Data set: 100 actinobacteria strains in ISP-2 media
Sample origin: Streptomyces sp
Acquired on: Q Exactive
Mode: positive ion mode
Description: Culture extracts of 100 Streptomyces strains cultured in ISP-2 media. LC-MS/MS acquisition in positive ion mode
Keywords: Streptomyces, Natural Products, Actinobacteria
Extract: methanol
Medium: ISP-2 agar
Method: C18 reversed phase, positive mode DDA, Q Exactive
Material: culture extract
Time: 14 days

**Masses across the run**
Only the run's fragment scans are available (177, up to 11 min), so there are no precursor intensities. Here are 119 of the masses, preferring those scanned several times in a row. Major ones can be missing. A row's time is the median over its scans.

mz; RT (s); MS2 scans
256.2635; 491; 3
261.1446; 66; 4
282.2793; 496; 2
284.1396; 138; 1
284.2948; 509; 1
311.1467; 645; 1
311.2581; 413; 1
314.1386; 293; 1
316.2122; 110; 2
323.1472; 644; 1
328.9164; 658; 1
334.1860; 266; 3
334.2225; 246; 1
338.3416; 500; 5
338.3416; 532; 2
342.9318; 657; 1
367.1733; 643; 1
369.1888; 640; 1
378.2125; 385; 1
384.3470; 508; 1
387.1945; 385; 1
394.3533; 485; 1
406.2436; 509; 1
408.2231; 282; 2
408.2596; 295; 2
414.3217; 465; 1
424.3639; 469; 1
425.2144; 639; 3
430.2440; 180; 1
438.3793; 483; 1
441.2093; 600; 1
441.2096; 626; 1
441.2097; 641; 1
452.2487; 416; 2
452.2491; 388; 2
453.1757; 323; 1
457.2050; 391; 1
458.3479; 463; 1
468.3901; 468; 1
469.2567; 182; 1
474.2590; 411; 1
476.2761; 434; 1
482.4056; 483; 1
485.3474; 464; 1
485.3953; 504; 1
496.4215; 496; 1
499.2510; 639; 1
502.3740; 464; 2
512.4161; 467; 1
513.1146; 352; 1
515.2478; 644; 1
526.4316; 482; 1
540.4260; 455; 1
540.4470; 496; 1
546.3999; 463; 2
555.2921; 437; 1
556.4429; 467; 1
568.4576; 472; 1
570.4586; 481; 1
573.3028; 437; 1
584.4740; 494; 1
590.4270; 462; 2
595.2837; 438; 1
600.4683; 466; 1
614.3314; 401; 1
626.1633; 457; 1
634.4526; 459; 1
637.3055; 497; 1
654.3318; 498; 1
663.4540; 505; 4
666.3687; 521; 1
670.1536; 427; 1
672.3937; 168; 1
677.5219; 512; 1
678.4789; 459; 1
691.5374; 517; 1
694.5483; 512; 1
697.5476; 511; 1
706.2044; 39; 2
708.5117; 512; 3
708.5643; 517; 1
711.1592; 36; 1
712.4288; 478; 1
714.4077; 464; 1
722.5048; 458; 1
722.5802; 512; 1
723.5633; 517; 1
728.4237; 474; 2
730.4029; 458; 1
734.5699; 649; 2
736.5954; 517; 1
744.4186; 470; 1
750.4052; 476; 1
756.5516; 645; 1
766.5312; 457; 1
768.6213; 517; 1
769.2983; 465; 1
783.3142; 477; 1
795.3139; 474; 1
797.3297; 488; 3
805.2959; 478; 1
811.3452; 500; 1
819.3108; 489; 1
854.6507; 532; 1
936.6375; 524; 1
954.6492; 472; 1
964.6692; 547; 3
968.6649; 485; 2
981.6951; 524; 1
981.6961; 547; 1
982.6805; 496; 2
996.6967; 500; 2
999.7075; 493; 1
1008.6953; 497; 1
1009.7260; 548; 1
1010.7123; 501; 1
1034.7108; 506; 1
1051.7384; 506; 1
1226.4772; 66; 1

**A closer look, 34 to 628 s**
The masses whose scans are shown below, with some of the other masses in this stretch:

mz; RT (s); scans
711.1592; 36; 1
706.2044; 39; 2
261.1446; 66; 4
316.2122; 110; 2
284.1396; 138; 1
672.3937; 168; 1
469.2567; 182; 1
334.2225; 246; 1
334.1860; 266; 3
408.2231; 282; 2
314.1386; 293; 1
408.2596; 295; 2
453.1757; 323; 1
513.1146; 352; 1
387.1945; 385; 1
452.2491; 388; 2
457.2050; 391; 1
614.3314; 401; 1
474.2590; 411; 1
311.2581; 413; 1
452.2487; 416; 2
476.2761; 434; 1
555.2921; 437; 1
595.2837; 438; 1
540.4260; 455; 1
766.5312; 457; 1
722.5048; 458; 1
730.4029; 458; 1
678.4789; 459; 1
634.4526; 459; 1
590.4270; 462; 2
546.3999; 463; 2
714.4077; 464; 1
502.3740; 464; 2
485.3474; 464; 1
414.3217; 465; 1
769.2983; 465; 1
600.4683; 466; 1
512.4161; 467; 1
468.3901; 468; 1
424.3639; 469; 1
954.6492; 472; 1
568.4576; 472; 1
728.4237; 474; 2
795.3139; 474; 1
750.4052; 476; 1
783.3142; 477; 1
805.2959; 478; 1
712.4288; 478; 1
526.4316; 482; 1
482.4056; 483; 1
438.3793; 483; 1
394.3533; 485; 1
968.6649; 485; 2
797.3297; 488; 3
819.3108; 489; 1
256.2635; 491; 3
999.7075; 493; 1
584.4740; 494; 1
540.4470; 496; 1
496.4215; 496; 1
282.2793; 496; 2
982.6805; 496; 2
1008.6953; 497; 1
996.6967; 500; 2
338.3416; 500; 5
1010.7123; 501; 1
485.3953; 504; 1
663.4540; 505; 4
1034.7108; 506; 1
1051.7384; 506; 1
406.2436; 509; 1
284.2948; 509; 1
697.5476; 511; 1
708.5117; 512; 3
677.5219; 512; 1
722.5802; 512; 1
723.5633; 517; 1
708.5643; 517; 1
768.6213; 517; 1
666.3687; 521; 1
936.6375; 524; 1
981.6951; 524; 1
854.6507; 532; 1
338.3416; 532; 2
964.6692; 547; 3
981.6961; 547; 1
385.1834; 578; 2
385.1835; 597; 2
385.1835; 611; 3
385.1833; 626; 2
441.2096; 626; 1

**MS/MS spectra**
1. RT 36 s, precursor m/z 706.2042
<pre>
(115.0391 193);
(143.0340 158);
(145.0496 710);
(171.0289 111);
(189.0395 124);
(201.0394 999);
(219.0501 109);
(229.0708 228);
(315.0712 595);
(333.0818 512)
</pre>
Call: Level 4: C25H40NO22+.
Assigned peaks: 115.0391 C5H7O3+ | 143.0340 C6H7O4+ | 145.0496 C6H9O4+ | 171.0289 C7H7O5+ | 189.0395 C7H9O6+ | 201.0394 C8H9O6+ | 219.0501 C8H11O7+ | 229.0708 C10H13O6+ | 315.0712 C13H15O9+ | 333.0818 C13H17O10+

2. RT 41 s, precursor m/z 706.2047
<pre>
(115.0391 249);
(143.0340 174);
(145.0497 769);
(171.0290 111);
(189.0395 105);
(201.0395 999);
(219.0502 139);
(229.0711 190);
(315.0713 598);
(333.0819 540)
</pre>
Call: Low-mass fragments fit 115.0391 C5H7O3+. Formula: undetermined. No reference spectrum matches.

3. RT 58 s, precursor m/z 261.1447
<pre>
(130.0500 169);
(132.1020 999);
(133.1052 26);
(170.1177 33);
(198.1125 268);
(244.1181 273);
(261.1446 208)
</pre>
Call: Tentatively gamma-Glutamylleucine, CC(C)CC(NC(=O)CCC(N)C(=O)O)C(=O)O or a related isomer (C11H20N2O5, [M+H]+).
Assigned peaks: 130.0500 C5H8NO3+ | 132.1020 C6H14NO2+ | 198.1125 C10H16NO3+ loss of CH5NO2 | 244.1181 C11H18NO5+ loss of NH3 | 261.1446 C11H21N2O5+ precursor

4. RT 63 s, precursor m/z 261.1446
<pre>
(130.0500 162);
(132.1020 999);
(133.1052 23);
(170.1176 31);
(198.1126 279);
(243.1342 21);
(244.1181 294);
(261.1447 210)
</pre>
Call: Tentatively gamma-Glutamylleucine, CC(C)CC(NC(=O)CCC(N)C(=O)O)C(=O)O or a related isomer (C11H20N2O5, [M+H]+).
Assigned peaks: 130.0500 C5H8NO3+ | 132.1020 C6H14NO2+ | 198.1126 C10H16NO3+ loss of CH5NO2 | 244.1181 C11H18NO5+ loss of NH3 | 261.1447 C11H21N2O5+ precursor

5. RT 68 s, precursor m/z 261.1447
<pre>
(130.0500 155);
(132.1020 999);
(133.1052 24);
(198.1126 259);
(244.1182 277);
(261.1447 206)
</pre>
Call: Tentatively gamma-Glutamylleucine, CC(C)CC(NC(=O)CCC(N)C(=O)O)C(=O)O or a related isomer (C11H20N2O5, [M+H]+).
Assigned peaks: 130.0500 C5H8NO3+ | 132.1020 C6H14NO2+ | 198.1126 C10H16NO3+ loss of CH5NO2 | 244.1182 C11H18NO5+ loss of NH3 | 261.1447 C11H21N2O5+ precursor

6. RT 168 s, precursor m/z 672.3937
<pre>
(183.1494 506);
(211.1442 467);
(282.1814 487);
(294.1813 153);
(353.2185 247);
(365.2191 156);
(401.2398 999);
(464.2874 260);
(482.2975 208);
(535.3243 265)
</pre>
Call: Ion C30H54N7O10+, likely [M+H]+ of C30H53N7O10; structure open. Class: Polypeptides.
Assigned peaks: 183.1494 C10H19N2O+ | 211.1442 C11H19N2O2+ | 282.1814 C14H24N3O3+ | 294.1813 C15H24N3O3+

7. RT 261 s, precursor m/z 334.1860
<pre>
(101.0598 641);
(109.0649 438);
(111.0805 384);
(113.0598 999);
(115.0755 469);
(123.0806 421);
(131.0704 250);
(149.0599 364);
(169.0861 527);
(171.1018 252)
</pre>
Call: Ion C15H28NO7+, likely [M+NH4]+ of C15H24O7; structure open.
Assigned peaks: 101.0598 C5H9O2+ | 109.0649 C7H9O+ | 111.0805 C7H11O+ | 113.0598 C6H9O2+ | 115.0755 C6H11O2+ | 131.0704 C6H11O3+ | 149.0599 C9H9O2+ | 169.0861 C9H13O3+ | 171.1018 C9H15O3+

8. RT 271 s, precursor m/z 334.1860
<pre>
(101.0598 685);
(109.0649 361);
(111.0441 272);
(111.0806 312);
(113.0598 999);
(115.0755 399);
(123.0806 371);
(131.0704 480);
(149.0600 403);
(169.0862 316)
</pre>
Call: Ion C15H28NO7+, likely [M+NH4]+ of C15H24O7; structure open.
Assigned peaks: 101.0598 C5H9O2+ | 109.0649 C7H9O+ | 111.0441 C6H7O2+ | 111.0806 C7H11O+ | 113.0598 C6H9O2+ | 115.0755 C6H11O2+ | 131.0704 C6H11O3+ | 149.0600 C9H9O2+ | 169.0862 C9H13O3+

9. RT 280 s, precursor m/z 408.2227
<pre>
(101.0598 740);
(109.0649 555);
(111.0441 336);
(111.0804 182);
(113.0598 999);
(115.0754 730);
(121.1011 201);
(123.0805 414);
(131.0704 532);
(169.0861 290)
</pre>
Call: Ion C18H34NO9+, likely [M+NH4]+ of C18H30O9; structure open.
Assigned peaks: 101.0598 C5H9O2+ | 109.0649 C7H9O+ | 111.0441 C6H7O2+ | 111.0804 C7H11O+ | 113.0598 C6H9O2+ | 115.0754 C6H11O2+ | 121.1011 C9H13+ | 131.0704 C6H11O3+ | 169.0861 C9H13O3+

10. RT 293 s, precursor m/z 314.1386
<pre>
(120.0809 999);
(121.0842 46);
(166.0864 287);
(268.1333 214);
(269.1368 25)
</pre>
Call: Ion C18H20NO4+, likely [M+H]+ of C18H19NO4; structure open.
Chance of each structure for C18H19NO4 [M+H]+: O=C(NC(Cc1ccccc1)C(=O)O)C(O)Cc1ccccc1 (in silico) (14%) | O=C(O)C(Cc1ccccc1)NC1OC(=O)C2C3C=CC(C3)C12 (5%) | none of these (81%)
Assigned peaks: 120.0809 C8H10N+ | 166.0864 C9H12NO2+ | 268.1333 C17H18NO2+ loss of CH2O2

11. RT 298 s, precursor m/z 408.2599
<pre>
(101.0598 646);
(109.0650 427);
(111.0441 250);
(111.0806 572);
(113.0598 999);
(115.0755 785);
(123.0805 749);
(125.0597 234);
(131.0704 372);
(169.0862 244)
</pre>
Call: Ion C19H38NO8+, likely [M+NH4]+ of C19H34O8; structure open.
Assigned peaks: 101.0598 C5H9O2+ | 109.0650 C7H9O+ | 111.0441 C6H7O2+ | 111.0806 C7H11O+ | 113.0598 C6H9O2+ | 115.0755 C6H11O2+ | 125.0597 C7H9O2+ | 131.0704 C6H11O3+ | 169.0862 C9H13O3+

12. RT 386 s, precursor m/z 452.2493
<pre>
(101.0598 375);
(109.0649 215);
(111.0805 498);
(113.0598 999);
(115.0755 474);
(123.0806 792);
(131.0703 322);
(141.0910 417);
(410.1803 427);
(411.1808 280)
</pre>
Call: Ion formula probably C20H38NO10+.
Assigned peaks: 101.0598 C5H9O2+ | 109.0649 C7H9O+ | 111.0805 C7H11O+ | 113.0598 C6H9O2+ | 115.0755 C6H11O2+ | 131.0703 C6H11O3+ | 141.0910 C8H13O2+

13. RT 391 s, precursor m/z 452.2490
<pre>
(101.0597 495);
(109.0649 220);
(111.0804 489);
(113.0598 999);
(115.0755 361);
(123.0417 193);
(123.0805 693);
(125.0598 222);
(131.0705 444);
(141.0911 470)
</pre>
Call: Ion formula probably C20H38NO10+.
Assigned peaks: 101.0597 C5H9O2+ | 109.0649 C7H9O+ | 111.0804 C7H11O+ | 113.0598 C6H9O2+ | 115.0755 C6H11O2+ | 125.0598 C7H9O2+ | 131.0705 C6H11O3+ | 141.0911 C8H13O2+

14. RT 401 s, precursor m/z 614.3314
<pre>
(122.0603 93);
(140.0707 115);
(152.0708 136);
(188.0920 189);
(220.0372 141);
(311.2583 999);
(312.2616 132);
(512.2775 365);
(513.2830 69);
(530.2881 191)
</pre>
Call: Ion C27H53NO12P+, likely [M+H]+ of C27H52NO12P; structure open.
Chance of each structure for C27H52NO12P [M+H]+: CCCCCCC=CCCCCCCCC(=O)OCC(O)COP(=O)(O)OCCNCC1(O)OCC(O)C(O)C1O (in silico) (13%) | CCCCCCC=CCCCCCCCC(=O)OC(CO)COP(=O)(O)OCCNCC1(O)OCC(O)C(O)C1O (in silico) (6%) | none of these (81%)
Assigned peaks: 122.0603 C7H8NO+ | 140.0707 C7H10NO2+ | 152.0708 C8H10NO2+ | 188.0920 C8H14NO4+ | 220.0372 C7H11NO5P+ | 311.2583 C19H35O3+ | 512.2775 C26H43NO7P+ | 530.2881 C26H45NO8P+

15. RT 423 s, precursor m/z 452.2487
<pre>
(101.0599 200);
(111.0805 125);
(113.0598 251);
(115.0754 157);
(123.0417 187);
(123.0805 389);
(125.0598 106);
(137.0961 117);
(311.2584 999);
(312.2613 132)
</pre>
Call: Low-mass fragments fit 125.0598 C7H9O2+, 115.0754 C6H11O2+, 113.0598 C6H9O2+, 111.0805 C7H11O+, 101.0599 C5H9O2+. Formula: undetermined. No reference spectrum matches.

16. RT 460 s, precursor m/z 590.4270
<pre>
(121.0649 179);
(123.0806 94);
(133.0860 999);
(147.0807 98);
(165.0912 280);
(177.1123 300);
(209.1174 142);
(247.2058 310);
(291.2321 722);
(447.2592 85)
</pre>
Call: Tentatively CCCCCCCCCc1ccc(OCCOCCOCCOCCOCCOCCOCCOCCO)cc1 or a related isomer (C31H56O9, [M+NH4]+).
Chance of each structure for C31H56O9 [M+NH4]+: CCCCCCCCCc1ccc(OCCOCCOCCOCCOCCOCCOCCOCCO)cc1 (32%) | CCCCCCC(C)(C)c1ccc(OCCOCCOCCOCCOCCOCCOCCOCCO)cc1 (6%) | CCC(C)CCC(CC)c1ccc(OCCOCCOCCOCCOCCOCCOCCOCCO)cc1 (4%) | CCCCC(CCCC)c1ccc(OCCOCCOCCOCCOCCOCCOCCOCCO)cc1 (4%) | CCCCCC(C)(CC)c1ccc(OCCOCCOCCOCCOCCOCCOCCOCCO)cc1 (3%) | none of these (51%)
Assigned peaks: 121.0649 C8H9O+ | 147.0807 C10H11O+ | 165.0912 C10H13O2+ | 209.1174 C12H17O3+ | 247.2058 C17H27O+ | 291.2321 C19H31O2+ | 447.2592 C22H39O9+

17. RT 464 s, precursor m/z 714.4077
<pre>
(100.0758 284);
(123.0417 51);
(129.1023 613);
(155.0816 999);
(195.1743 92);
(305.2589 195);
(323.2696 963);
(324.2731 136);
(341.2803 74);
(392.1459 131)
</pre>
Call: Ion C37H56N5O9+, likely [M+H]+ of C37H55N5O9; structure open. Class: Carboxylic acids and derivatives.
Assigned peaks: 100.0758 C5H10NO+ | 129.1023 C6H13N2O+ | 155.0816 C7H11N2O2+ | 195.1743 C13H23O+ | 305.2589 C19H33N2O+ | 323.2696 C19H35N2O2+ | 341.2803 C19H37N2O3+ | 392.1459 C18H22N3O7+

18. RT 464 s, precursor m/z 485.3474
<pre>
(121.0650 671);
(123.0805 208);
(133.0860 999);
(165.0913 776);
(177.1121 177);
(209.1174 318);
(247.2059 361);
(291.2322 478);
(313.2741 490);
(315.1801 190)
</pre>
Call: Tentatively CCCCCCCCCc1ccc(OCCOCCOCCOCCOCCOCCO)cc1 or a related isomer (C27H48O7, [M+H]+).
Chance of each structure for C27H48O7 [M+H]+: CCCCCCCCCc1ccc(OCCOCCOCCOCCOCCOCCO)cc1 (29%) | CCCCCCCCCc1ccccc1OCCOCCOCCOCCOCCOCCO (4%) | none of these (67%)
Assigned peaks: 121.0650 C8H9O+ | 165.0913 C10H13O2+ | 209.1174 C12H17O3+ | 247.2059 C17H27O+ | 291.2322 C19H31O2+ | 313.2741 C19H37O3+ | 315.1801 C16H27O6+

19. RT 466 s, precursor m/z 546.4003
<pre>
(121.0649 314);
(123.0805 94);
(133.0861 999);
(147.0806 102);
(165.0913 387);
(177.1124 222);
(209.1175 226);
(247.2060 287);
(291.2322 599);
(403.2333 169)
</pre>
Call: Tentatively CCCCCCCCCc1ccc(OCCOCCOCCOCCOCCOCCOCCO)cc1 or a related isomer (C29H52O8, [M+NH4]+).
Chance of each structure for C29H52O8 [M+NH4]+: CCCCCCCCCc1ccc(OCCOCCOCCOCCOCCOCCOCCO)cc1 (21%) | CCCCCCC(C)(C)c1ccc(OCCOCCOCCOCCOCCOCCOCCO)cc1 (17%) | none of these (62%)
Assigned peaks: 121.0649 C8H9O+ | 147.0806 C10H11O+ | 165.0913 C10H13O2+ | 209.1175 C12H17O3+ | 247.2060 C17H27O+ | 291.2322 C19H31O2+ | 403.2333 C20H35O8+

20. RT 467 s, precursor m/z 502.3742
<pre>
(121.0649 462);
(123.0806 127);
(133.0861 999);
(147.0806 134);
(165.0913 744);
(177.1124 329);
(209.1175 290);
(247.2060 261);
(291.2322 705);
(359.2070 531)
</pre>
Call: Appears at about the same time as scan 18, and together they fit one molecule, C27H48O7, as [M+H]+ there and [M+NH4]+ here. Tentatively CCCCCCCCCc1ccc(OCCOCCOCCOCCOCCOCCO)cc1 or a related isomer (C27H48O7, [M+NH4]+).
Chance of each structure for C27H48O7 [M+NH4]+: CCCCCCCCCc1ccc(OCCOCCOCCOCCOCCOCCO)cc1 (37%) | CCCCCCC(C)(C)c1ccc(OCCOCCOCCOCCOCCOCCO)cc1 (29%) | CCC(C)CCC(CC)c1ccc(OCCOCCOCCOCCOCCOCCO)cc1 (4%) | none of these (30%)
Assigned peaks: 121.0649 C8H9O+ | 147.0806 C10H11O+ | 165.0913 C10H13O2+ | 209.1175 C12H17O3+ | 247.2060 C17H27O+ | 359.2070 C18H31O7+

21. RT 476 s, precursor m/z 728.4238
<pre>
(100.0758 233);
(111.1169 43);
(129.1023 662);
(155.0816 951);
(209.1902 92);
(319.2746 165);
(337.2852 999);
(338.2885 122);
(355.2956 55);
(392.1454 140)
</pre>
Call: Ion formula probably C38H58N5O9+. A better scan would help confirm this.
Assigned peaks: 100.0758 C5H10NO+ | 111.1169 C8H15+ | 129.1023 C6H13N2O+ | 155.0816 C7H11N2O2+ | 209.1902 C14H25O+ | 319.2746 C20H35N2O+ | 337.2852 C20H37N2O2+ | 355.2956 C20H39N2O3+

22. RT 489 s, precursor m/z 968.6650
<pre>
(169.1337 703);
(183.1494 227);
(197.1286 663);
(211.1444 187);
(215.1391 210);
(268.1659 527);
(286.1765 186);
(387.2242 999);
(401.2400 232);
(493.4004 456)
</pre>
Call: Low-mass fragments fit 169.1337 C9H17N2O+. Formula: undetermined. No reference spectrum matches.

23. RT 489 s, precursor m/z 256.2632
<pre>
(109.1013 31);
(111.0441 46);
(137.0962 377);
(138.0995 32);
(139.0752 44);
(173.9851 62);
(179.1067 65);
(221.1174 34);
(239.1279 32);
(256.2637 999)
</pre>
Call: Candidate ion formulas, none certain: C16H34NO+, score 0.10. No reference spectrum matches.

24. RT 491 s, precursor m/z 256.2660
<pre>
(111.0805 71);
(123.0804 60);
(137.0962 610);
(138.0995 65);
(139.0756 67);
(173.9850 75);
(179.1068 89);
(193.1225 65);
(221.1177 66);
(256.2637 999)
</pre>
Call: Formula: undetermined. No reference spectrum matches.

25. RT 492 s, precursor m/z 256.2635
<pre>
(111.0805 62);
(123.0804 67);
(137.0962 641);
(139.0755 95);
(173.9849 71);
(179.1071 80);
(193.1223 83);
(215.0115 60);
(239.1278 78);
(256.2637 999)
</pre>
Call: Candidate ion formulas, none certain: C16H34NO+, score 0.13. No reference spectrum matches.

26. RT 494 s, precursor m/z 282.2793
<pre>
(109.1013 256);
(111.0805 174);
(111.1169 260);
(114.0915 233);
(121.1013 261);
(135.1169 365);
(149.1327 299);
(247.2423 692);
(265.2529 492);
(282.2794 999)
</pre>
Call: A weak lead: FA 18:1 amide, C18H35NO, [M+H]+.
Assigned peaks: 109.1013 C8H13+ | 111.0805 C7H11O+ | 111.1169 C8H15+ | 114.0915 C6H12NO+ | 121.1013 C9H13+ | 135.1169 C10H15+ | 149.1327 C11H17+ | 247.2423 C18H31+ loss of H2O + NH3 | 265.2529 C18H33O+ loss of NH3 | 282.2794 C18H36NO+ precursor

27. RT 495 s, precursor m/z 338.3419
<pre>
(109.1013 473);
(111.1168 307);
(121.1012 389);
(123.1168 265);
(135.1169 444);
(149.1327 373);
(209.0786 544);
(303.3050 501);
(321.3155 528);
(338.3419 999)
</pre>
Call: A weak lead: FA 22:1 amide, C22H43NO, [M+H]+.
Assigned peaks: 109.1013 C8H13+ | 111.1168 C8H15+ | 121.1012 C9H13+ | 123.1168 C9H15+ | 135.1169 C10H15+ | 149.1327 C11H17+ | 303.3050 C22H39+ loss of H2O + NH3 | 321.3155 C22H41O+ loss of NH3 | 338.3419 C22H44NO+ precursor

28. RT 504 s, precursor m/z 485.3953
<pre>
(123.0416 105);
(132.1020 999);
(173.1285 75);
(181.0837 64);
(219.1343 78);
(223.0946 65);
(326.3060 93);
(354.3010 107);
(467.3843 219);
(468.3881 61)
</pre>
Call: Ion C27H53N2O5+, likely [M+H]+ of C27H52N2O5; structure open. Class: Carboxylic acids and derivatives.
Assigned peaks: 132.1020 C6H14NO2+ | 173.1285 C8H17N2O2+ | 219.1343 C9H19N2O4+ | 326.3060 C20H40NO2+ | 354.3010 C21H40NO3+ | 467.3843 C27H51N2O4+ loss of H2O

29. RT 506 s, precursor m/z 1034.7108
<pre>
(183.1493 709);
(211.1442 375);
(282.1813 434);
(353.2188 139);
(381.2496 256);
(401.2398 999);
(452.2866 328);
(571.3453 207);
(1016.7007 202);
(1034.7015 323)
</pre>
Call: Neutral losses: H2O to 1016.7007. Formula: undetermined. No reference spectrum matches.

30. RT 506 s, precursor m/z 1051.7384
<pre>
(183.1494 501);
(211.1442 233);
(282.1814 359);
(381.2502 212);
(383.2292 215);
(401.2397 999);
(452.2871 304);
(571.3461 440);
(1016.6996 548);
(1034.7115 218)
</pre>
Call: Neutral losses: NH3 to 1034.7115, H2O + NH3 to 1016.6996. Formula: undetermined. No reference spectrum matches.

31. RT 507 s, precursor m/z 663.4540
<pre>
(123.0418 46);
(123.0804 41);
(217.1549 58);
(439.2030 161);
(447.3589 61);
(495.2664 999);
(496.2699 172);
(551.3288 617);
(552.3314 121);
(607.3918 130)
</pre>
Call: Likely Tris(2,4-di-tert-butylphenyl)phosphate, CC(C)(C)c1ccc(OP(=O)(Oc2ccc(C(C)(C)C)cc2C(C)(C)C)Oc2ccc(C(C)(C)C)cc2C(C)(C)C)c(C(C)(C)C)c1 (C42H63O4P, [M+H]+).
Chance of each structure for C42H63O4P [M+H]+: Tris(2,4-di-tert-butylphenyl)phosphate, CC(C)(C)c1ccc(OP(=O)(Oc2ccc(C(C)(C)C)cc2C(C)(C)C)Oc2ccc(C(C)(C)C)cc2C(C)(C)C)c(C(C)(C)C)c1 (81%) | none of these (19%)
Assigned peaks: 439.2030 C26H32O4P+ | 447.3589 C25H52O4P+ | 495.2664 C30H40O4P+ | 551.3288 C34H48O4P+ | 607.3918 C38H56O4P+ loss of C4H8

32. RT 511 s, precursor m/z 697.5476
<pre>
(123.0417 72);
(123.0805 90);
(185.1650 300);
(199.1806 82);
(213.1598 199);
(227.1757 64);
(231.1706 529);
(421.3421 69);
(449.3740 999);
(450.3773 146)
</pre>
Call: Formula: undetermined. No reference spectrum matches.

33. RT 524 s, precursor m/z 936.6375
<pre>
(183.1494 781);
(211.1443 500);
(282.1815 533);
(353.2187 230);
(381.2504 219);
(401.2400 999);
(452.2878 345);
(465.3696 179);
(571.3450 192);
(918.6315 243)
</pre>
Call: Formula: undetermined. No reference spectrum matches.

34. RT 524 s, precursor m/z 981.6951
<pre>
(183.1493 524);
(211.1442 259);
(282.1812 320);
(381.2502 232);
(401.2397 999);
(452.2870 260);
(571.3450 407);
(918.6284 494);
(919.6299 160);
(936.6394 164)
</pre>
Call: Ion C50H93N8O11+, likely [M+NH4]+ of C50H89N7O11; structure open.
Chance of each structure for C50H89N7O11 [M+NH4]+: Peptidolipin NA, CCCCCCCCCCCCCCCCCC1CC(=O)NC(C(C)O)C(=O)NC(C(C)C)C(=O)NC(C)C(=O)N2CCCC2C(=O)NC(C(C)CC)C(=O)NC(C)C(=O)NC(C(C)O)C(=O)O1 (38%) | none of these (62%)
Assigned peaks: 183.1493 C10H19N2O+ | 211.1442 C11H19N2O2+ | 282.1812 C14H24N3O3+ | 918.6284 C48H84N7O10+ | 936.6394 C48H86N7O11+ loss of C2H7N

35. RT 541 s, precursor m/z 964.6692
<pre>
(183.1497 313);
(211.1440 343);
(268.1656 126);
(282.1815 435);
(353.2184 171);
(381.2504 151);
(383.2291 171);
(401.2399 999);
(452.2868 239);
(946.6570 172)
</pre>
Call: Likely Peptidolipin NA, CCCCCCCCCCCCCCCCCC1CC(=O)NC(C(C)O)C(=O)NC(C(C)C)C(=O)NC(C)C(=O)N2CCCC2C(=O)NC(C(C)CC)C(=O)NC(C)C(=O)NC(C(C)O)C(=O)O1 or a close isomer (C50H89N7O11, [M+H]+).
Assigned peaks: 183.1497 C10H19N2O+ | 211.1440 C11H19N2O2+ | 268.1656 C13H22N3O3+ | 282.1815 C14H24N3O3+ | 946.6570 C50H88N7O10+ loss of H2O

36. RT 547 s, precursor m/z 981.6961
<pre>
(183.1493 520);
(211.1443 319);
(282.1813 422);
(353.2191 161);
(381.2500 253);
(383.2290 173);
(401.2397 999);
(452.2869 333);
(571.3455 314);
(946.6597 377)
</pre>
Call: Elutes with scan 35, and the two masses fit one molecule, C50H89N7O11, as [M+H]+ there and [M+NH4]+ here. So this ion is probably C50H93N8O11+.
Chance of each structure for C50H89N7O11 [M+NH4]+: Peptidolipin NA, CCCCCCCCCCCCCCCCCC1CC(=O)NC(C(C)O)C(=O)NC(C(C)C)C(=O)NC(C)C(=O)N2CCCC2C(=O)NC(C(C)CC)C(=O)NC(C)C(=O)NC(C(C)O)C(=O)O1 (48%) | none of these (52%)
Assigned peaks: 183.1493 C10H19N2O+ | 211.1443 C11H19N2O2+ | 282.1813 C14H24N3O3+ | 946.6597 C50H88N7O10+ loss of H2O + NH3

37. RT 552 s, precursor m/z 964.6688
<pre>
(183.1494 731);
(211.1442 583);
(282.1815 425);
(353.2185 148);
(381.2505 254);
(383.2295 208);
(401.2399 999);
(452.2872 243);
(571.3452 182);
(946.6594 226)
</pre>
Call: Likely Peptidolipin NA, CCCCCCCCCCCCCCCCCC1CC(=O)NC(C(C)O)C(=O)NC(C(C)C)C(=O)NC(C)C(=O)N2CCCC2C(=O)NC(C(C)CC)C(=O)NC(C)C(=O)NC(C(C)O)C(=O)O1 or a close isomer (C50H89N7O11, [M+H]+).
Assigned peaks: 183.1494 C10H19N2O+ | 211.1442 C11H19N2O2+ | 282.1815 C14H24N3O3+ | 381.2505 C19H33N4O4+ | 946.6594 C50H88N7O10+ loss of H2O

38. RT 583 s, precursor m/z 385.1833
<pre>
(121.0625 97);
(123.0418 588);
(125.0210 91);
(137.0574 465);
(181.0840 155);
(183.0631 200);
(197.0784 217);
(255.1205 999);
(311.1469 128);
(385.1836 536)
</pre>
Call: Ion formula probably C17H30NaO8+.
Assigned peaks: 121.0625 C6H10NaO+ | 125.0210 C4H6NaO3+ | 137.0574 C6H10NaO2+ | 181.0840 C8H14NaO3+ | 183.0631 C7H12NaO4+ | 197.0784 C8H14NaO4+ | 255.1205 C11H20NaO5+ | 311.1469 C14H24NaO6+ loss of C3H6O2 | 385.1836 C17H30NaO8+ precursor

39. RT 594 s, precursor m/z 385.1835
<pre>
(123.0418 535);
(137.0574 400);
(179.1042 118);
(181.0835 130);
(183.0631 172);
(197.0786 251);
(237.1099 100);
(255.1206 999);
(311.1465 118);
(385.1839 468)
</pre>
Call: Ion formula probably C17H30NaO8+.
Assigned peaks: 137.0574 C6H10NaO2+ | 179.1042 C9H16NaO2+ | 181.0835 C8H14NaO3+ | 183.0631 C7H12NaO4+ | 197.0786 C8H14NaO4+ | 237.1099 C11H18NaO4+ | 255.1206 C11H20NaO5+ | 311.1465 C14H24NaO6+ loss of C3H6O2 | 385.1839 C17H30NaO8+ precursor

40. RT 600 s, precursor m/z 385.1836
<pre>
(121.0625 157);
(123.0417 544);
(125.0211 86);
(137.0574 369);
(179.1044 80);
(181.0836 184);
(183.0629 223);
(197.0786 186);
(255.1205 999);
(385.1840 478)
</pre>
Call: Ion formula probably C17H30NaO8+.
Assigned peaks: 121.0625 C6H10NaO+ | 125.0211 C4H6NaO3+ | 137.0574 C6H10NaO2+ | 179.1044 C9H16NaO2+ | 181.0836 C8H14NaO3+ | 183.0629 C7H12NaO4+ | 197.0786 C8H14NaO4+ | 255.1205 C11H20NaO5+ | 385.1840 C17H30NaO8+ precursor

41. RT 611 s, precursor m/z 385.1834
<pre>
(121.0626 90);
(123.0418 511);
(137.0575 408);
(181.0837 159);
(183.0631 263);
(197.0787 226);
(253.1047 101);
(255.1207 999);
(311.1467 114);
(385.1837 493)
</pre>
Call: Ion formula probably C17H30NaO8+.
Assigned peaks: 121.0626 C6H10NaO+ | 137.0575 C6H10NaO2+ | 181.0837 C8H14NaO3+ | 183.0631 C7H12NaO4+ | 197.0787 C8H14NaO4+ | 253.1047 C11H18NaO5+ | 255.1207 C11H20NaO5+ | 311.1467 C14H24NaO6+ loss of C3H6O2 | 385.1837 C17H30NaO8+ precursor

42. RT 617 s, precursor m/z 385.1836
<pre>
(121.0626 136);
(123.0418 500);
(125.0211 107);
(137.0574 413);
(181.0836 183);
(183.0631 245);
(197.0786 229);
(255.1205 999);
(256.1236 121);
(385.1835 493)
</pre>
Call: Ion formula probably C17H30NaO8+.
Assigned peaks: 121.0626 C6H10NaO+ | 125.0211 C4H6NaO3+ | 137.0574 C6H10NaO2+ | 181.0836 C8H14NaO3+ | 183.0631 C7H12NaO4+ | 197.0786 C8H14NaO4+ | 255.1205 C11H20NaO5+ | 385.1835 C17H30NaO8+ precursor

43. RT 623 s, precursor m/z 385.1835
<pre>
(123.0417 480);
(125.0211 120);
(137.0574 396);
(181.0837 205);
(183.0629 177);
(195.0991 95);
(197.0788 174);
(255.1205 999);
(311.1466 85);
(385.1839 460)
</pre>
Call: Ion formula probably C17H30NaO8+.
Assigned peaks: 125.0211 C4H6NaO3+ | 137.0574 C6H10NaO2+ | 181.0837 C8H14NaO3+ | 183.0629 C7H12NaO4+ | 195.0991 C9H16NaO3+ | 197.0788 C8H14NaO4+ | 255.1205 C11H20NaO5+ | 311.1466 C14H24NaO6+ loss of C3H6O2 | 385.1839 C17H30NaO8+ precursor

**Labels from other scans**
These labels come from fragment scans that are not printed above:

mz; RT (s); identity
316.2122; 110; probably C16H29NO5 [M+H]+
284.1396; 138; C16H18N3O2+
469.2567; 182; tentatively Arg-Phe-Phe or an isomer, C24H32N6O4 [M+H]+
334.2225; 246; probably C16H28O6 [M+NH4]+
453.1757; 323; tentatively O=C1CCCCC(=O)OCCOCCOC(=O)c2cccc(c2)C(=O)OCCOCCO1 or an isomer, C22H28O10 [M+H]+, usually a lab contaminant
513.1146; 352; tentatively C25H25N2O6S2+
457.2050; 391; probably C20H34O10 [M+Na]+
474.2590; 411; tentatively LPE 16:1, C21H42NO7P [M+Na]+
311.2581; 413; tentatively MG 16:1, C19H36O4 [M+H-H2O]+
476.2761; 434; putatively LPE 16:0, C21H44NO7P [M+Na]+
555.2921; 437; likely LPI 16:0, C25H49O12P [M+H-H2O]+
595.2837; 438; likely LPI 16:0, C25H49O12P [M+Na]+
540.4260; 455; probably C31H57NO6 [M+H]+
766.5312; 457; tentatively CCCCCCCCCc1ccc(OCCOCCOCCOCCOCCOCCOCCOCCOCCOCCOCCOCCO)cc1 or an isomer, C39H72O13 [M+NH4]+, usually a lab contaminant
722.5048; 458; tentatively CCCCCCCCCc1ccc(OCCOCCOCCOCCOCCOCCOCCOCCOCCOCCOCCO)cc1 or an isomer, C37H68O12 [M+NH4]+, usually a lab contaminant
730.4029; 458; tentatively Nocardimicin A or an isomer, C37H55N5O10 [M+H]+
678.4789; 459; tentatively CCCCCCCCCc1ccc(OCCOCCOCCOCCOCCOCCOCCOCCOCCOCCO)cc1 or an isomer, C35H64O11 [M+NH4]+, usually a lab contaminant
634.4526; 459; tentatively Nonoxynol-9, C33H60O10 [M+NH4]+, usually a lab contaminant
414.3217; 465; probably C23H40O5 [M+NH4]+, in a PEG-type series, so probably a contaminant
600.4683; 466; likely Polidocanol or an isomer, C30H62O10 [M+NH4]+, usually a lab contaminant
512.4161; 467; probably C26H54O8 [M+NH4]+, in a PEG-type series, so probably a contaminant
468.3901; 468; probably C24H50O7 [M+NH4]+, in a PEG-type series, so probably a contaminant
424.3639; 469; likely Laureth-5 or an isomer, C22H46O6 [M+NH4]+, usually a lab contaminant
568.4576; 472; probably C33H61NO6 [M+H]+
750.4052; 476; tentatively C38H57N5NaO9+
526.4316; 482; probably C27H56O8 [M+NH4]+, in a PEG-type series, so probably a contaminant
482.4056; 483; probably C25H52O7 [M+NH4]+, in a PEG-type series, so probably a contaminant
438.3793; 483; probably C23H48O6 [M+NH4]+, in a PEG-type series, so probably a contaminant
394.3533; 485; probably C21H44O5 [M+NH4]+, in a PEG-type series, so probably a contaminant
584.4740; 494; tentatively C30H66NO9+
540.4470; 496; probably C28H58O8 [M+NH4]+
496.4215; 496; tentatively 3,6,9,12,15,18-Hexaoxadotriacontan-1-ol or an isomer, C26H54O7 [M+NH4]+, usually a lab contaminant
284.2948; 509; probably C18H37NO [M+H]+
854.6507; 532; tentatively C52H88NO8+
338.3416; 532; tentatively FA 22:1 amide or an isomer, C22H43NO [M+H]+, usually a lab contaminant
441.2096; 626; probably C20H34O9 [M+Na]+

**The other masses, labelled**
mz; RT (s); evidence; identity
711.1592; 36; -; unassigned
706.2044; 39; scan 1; C25H40NO22+
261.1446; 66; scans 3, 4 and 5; tentatively gamma-Glutamylleucine or an isomer, C11H20N2O5 [M+H]+
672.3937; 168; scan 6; probably C30H53N7O10 [M+H]+
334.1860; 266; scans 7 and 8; probably C15H24O7 [M+NH4]+
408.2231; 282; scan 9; probably C18H30O9 [M+NH4]+
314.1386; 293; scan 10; probably C18H19NO4 [M+H]+
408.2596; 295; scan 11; probably C19H34O8 [M+NH4]+
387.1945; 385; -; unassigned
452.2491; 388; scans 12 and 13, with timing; probably [M+NH4]+ of the molecule that gives 457.2050 (C20H34O10)
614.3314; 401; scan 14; probably C27H52NO12P [M+H]+
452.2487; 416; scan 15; unassigned
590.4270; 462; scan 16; tentatively CCCCCCCCCc1ccc(OCCOCCOCCOCCOCCOCCOCCOCCO)cc1 or an isomer, C31H56O9 [M+NH4]+, usually a lab contaminant
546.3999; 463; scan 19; tentatively CCCCCCCCCc1ccc(OCCOCCOCCOCCOCCOCCOCCO)cc1 or an isomer, C29H52O8 [M+NH4]+, usually a lab contaminant
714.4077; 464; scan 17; probably C37H55N5O9 [M+H]+
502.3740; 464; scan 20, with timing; probably [M+NH4]+ of the molecule that gives 485.3474 (tentatively CCCCCCCCCc1ccc(OCCOCCOCCOCCOCCOCCO)cc1 or an isomer), usually a lab contaminant
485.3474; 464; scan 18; tentatively CCCCCCCCCc1ccc(OCCOCCOCCOCCOCCOCCO)cc1 or an isomer, C27H48O7 [M+H]+, usually a lab contaminant
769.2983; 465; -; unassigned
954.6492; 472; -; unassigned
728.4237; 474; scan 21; tentatively C38H58N5O9+
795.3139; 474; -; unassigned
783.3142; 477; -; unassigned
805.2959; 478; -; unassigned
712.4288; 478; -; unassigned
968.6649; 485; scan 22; unassigned
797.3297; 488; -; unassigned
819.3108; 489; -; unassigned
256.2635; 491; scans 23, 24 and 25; unassigned
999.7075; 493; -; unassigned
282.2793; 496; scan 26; tentatively FA 18:1 amide, C18H35NO [M+H]+, usually a lab contaminant
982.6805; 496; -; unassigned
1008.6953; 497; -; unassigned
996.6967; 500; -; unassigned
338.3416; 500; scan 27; tentatively FA 22:1 amide, C22H43NO [M+H]+, usually a lab contaminant
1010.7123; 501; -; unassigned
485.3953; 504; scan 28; probably C27H52N2O5 [M+H]+
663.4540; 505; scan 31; likely Tris(2,4-di-tert-butylphenyl)phosphate, C42H63O4P [M+H]+, usually a lab contaminant
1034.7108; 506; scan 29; unassigned
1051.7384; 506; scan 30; unassigned
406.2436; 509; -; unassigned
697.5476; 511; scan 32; unassigned
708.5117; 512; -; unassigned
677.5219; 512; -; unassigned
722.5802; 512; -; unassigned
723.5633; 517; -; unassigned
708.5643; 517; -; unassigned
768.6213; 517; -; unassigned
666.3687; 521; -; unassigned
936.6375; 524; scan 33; unassigned
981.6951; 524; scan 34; probably C50H89N7O11 [M+NH4]+
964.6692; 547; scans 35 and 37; likely Peptidolipin NA or an isomer, C50H89N7O11 [M+H]+
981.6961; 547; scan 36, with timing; probably [M+NH4]+ of the molecule that gives 964.6692 (likely Peptidolipin NA or an isomer)
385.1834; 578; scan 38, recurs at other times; tentatively C17H30NaO8+ (perhaps background, or a peak's tail)
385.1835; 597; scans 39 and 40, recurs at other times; tentatively C17H30NaO8+ (perhaps background, or a peak's tail)
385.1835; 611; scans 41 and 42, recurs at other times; tentatively C17H30NaO8+ (perhaps background, or a peak's tail)
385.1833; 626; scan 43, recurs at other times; tentatively C17H30NaO8+ (perhaps background, or a peak's tail)

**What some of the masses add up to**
- At 391 s, 2 masses probably come from one molecule, C20H34O10: 457.2050 [M+Na]+ and 452.2491 [M+NH4]+.
- At 464 s, 2 masses probably come from one molecule, tentatively CCCCCCCCCc1ccc(OCCOCCOCCOCCOCCOCCO)cc1 or an isomer (C27H48O7), usually a lab contaminant: 485.3474 [M+H]+ and 502.3740 [M+NH4]+.
- At 547 s, 2 masses probably come from one molecule, likely Peptidolipin NA or an isomer (C50H89N7O11): 964.6692 [M+H]+ and 981.6961 [M+NH4]+.